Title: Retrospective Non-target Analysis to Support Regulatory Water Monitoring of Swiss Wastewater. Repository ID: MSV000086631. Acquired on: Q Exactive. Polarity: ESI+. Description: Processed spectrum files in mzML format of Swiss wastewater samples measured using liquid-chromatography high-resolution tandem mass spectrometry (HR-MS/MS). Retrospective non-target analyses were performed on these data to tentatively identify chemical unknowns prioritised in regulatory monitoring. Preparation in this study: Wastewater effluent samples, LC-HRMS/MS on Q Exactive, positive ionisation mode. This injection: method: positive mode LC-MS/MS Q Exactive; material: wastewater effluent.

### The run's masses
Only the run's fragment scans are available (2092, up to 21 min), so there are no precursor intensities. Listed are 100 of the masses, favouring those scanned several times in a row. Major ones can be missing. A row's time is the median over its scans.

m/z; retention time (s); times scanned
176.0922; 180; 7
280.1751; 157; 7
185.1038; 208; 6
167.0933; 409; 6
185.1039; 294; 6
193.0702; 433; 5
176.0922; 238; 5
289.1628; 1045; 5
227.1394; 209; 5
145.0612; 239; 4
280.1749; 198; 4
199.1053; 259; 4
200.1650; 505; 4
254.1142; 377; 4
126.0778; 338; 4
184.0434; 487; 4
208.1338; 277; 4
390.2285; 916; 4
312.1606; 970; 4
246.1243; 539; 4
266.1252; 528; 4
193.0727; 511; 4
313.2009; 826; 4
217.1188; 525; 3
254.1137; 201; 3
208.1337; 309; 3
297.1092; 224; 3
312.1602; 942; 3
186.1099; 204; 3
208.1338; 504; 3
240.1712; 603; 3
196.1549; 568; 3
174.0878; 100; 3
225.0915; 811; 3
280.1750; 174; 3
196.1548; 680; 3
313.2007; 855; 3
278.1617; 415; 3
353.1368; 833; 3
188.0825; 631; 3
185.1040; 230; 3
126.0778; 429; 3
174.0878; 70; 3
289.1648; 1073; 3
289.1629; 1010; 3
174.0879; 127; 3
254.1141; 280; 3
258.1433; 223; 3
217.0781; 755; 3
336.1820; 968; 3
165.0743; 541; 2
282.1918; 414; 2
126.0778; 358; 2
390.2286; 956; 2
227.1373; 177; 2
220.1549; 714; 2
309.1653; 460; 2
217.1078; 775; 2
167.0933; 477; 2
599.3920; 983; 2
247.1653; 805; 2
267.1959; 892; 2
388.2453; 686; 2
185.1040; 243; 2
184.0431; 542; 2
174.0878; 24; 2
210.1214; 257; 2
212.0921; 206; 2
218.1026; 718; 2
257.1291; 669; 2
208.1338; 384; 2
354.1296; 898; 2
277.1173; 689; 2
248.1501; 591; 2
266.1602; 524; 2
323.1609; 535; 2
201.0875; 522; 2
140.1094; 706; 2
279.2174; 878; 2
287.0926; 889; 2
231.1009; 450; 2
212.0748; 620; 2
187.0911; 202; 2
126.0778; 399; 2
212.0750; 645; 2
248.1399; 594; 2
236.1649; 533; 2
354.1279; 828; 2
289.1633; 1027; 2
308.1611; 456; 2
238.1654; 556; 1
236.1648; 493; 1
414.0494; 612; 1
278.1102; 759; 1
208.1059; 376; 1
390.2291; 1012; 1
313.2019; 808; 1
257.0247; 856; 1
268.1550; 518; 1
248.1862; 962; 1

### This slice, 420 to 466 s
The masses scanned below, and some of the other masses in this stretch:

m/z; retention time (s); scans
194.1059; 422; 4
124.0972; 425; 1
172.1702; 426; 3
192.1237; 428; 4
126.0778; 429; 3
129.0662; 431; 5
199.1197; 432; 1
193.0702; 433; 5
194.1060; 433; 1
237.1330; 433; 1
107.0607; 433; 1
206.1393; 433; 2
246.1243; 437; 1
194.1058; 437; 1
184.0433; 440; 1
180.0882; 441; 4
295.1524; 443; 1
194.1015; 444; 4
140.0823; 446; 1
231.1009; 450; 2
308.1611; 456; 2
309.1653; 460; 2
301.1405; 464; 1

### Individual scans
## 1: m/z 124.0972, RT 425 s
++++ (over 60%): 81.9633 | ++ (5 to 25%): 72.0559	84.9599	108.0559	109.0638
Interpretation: No confident match or formula.

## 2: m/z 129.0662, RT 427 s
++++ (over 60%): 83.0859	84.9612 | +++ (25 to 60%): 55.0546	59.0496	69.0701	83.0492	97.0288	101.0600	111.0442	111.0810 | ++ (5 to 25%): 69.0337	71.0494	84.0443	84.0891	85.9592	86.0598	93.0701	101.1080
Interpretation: The ion is C5H9N2O2+.

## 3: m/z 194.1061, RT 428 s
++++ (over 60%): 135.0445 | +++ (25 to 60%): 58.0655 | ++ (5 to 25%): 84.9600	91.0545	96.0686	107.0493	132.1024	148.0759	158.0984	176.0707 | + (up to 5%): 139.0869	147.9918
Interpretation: Fragments with one fitting formula: 148.0759 C9H10NO+, 58.0655 C3H8N+.

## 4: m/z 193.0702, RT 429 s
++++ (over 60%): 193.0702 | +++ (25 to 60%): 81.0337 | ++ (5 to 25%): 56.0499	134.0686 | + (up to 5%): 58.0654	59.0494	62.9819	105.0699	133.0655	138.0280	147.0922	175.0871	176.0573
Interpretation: Fragments with one fitting formula: 81.0337 C5H5O+, 59.0494 C3H7O+, 58.0654 C3H8N+, 56.0499 C3H6N+.

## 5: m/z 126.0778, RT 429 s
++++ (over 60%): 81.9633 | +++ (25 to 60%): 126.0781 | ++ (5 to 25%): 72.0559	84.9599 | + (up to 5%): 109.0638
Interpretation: Ion C4H8N5+, likely [M+H]+ of C4H7N5; structure open. Some main peaks are unassigned, so the spectrum may be mixed.

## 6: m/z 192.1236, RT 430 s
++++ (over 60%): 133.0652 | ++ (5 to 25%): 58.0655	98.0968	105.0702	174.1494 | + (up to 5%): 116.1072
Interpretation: Best ion formula, uncertain: C8H18NO4+. The call may need more than this one scan.

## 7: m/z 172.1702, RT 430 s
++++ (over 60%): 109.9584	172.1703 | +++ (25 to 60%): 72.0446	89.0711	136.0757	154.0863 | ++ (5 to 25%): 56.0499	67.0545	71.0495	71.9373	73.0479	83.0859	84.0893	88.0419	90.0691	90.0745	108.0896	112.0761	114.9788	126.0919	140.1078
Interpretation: Best ion formula, uncertain: C10H22NO+.

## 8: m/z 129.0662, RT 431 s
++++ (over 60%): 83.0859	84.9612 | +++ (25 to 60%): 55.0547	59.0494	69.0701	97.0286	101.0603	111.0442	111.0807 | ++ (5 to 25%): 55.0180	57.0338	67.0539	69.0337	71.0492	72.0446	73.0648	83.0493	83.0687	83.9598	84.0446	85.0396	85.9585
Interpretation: The ion is C5H9N2O2+.

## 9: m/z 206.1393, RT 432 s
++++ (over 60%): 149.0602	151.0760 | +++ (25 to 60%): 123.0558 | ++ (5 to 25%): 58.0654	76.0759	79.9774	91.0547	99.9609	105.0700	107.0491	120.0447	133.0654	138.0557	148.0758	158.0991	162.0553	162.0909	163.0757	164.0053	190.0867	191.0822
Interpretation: Fragments with one fitting formula: 76.0759 C3H10NO+, 58.0654 C3H8N+.

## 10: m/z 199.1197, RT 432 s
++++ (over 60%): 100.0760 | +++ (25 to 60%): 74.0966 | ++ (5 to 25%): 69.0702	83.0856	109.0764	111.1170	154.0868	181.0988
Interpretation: Ion C8H15N4O2+, likely [M+H]+ of C8H14N4O2; structure open. Estimated probability 0.85.
Peak formulas, by exact mass:
69.0702 C5H9+
74.0966 C4H12N+
83.0856 C6H11+
100.0760 C5H10NO+ (C3H5N3O lost)
109.0764 C6H9N2+ (C2H6N2O2 lost)

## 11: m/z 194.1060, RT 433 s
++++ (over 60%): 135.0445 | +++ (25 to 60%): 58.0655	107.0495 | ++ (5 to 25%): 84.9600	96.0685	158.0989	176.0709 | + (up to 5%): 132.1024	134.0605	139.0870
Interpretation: Fragments with one fitting formula: 58.0655 C3H8N+.

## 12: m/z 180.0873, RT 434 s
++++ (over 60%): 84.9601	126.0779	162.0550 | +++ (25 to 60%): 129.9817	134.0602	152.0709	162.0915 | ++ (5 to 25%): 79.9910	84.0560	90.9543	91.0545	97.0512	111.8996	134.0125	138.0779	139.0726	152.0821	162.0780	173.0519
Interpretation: Fragments with one fitting formula: 162.0780 C7H8N5+, 152.0821 C7H10N3O+, 138.0779 C5H8N5+, 97.0512 C3H5N4+, 84.0560 C3H6N3+.

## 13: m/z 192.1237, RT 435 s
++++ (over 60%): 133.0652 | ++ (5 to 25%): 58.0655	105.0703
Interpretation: Best ion formula, uncertain: C8H18NO4+. The call may need more than this one scan.

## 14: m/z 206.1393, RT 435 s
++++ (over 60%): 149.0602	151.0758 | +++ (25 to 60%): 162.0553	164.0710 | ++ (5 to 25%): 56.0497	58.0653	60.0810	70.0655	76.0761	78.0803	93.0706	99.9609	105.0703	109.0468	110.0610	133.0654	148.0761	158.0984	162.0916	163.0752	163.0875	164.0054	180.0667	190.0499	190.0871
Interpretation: Mass differences fit C6H10O4 to 60.0810. Fragments with one fitting formula: 76.0761 C3H10NO+, 70.0655 C4H8N+, 60.0810 C3H10N+, 58.0653 C3H8N+, 56.0497 C3H6N+.

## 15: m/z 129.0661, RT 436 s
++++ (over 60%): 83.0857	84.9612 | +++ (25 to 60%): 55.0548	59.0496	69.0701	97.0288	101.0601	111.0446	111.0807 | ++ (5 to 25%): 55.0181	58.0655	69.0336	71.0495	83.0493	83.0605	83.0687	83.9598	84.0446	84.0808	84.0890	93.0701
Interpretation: The ion is C5H9N2O2+.

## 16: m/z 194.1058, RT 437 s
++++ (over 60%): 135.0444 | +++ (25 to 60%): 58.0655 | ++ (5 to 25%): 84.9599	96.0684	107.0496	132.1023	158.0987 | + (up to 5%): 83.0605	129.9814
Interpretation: Fragments with one fitting formula: 58.0655 C3H8N+.

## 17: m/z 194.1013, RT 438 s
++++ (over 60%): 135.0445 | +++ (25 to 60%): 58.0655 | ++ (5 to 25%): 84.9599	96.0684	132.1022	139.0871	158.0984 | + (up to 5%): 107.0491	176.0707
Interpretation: Fragments with one fitting formula: 132.1022 C6H14NO2+, 58.0655 C3H8N+.

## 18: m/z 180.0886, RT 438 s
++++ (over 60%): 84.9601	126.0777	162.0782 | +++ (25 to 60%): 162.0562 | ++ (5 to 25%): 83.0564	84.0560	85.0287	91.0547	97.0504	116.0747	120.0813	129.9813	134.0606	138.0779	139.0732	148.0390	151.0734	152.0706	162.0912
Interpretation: Best ion formula, uncertain: C7H10N5O+. The call may need more than this one scan.

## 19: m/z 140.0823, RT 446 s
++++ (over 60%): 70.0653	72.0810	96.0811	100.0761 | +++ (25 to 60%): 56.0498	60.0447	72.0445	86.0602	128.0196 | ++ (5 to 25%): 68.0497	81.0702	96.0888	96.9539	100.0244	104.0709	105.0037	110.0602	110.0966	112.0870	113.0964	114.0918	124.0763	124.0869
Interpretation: The ion is C6H10N3O+. Estimated probability 0.99.
Peak formulas, by exact mass:
56.0498 C3H6N+ (C3H4N2O lost)
60.0447 C2H6NO+ (C4H4N2 lost)
68.0497 C4H6N+ (C2H4N2O lost)
70.0653 C4H8N+ (C2H2N2O lost)
72.0445 C3H6NO+ (C3H4N2 lost)
72.0810 C4H10N+ (C2N2O lost)
86.0602 C4H8NO+ (C2H2N2 lost)
100.0761 C5H10NO+ (CN2 lost)
112.0870 C5H10N3+ (CO lost)

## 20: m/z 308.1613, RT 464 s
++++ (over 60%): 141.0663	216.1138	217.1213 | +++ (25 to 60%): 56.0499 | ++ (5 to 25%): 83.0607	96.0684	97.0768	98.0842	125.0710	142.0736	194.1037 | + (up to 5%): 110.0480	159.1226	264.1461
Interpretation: Best formula C15H21N3O4 as [M+H]+; not identified further.
Peak formulas, by exact mass:
56.0499 C3H6N+
83.0607 C4H7N2+
97.0768 C5H9N2+
125.0710 C6H9N2O+
141.0663 C6H9N2O2+
216.1138 C12H14N3O+ (C3H8O3 lost)
217.1213 C12H15N3O+•

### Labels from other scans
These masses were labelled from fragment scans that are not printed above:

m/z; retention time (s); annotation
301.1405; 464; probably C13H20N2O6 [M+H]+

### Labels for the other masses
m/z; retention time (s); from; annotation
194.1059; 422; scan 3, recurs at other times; unlabelled (perhaps background, or a peak's tail)
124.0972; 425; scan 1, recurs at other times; unlabelled (perhaps background, or a peak's tail)
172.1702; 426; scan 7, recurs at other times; tentatively C10H22NO+ (perhaps background, or a peak's tail)
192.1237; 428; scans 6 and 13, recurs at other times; tentatively C8H18NO4+ (perhaps background, or a peak's tail)
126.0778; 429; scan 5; probably C4H7N5 [M+H]+ (the spectrum may be mixed)
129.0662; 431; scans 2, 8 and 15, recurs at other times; probably C5H9N2O2+ (perhaps background, or a peak's tail)
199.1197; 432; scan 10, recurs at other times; probably C8H14N4O2 [M+H]+ (perhaps background, or a peak's tail)
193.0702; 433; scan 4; unlabelled
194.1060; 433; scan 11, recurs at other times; unlabelled (perhaps background, or a peak's tail)
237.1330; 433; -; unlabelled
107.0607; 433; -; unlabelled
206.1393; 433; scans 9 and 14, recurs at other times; unlabelled (perhaps background, or a peak's tail)
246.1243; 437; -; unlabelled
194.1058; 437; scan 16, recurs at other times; unlabelled (perhaps background, or a peak's tail)
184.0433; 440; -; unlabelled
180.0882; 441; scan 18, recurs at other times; tentatively C7H10N5O+ (perhaps background, or a peak's tail)
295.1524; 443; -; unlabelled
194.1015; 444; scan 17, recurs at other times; unlabelled (perhaps background, or a peak's tail)
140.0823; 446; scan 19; C6H10N3O+
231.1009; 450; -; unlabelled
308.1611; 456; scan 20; probably C15H21N3O4 [M+H]+
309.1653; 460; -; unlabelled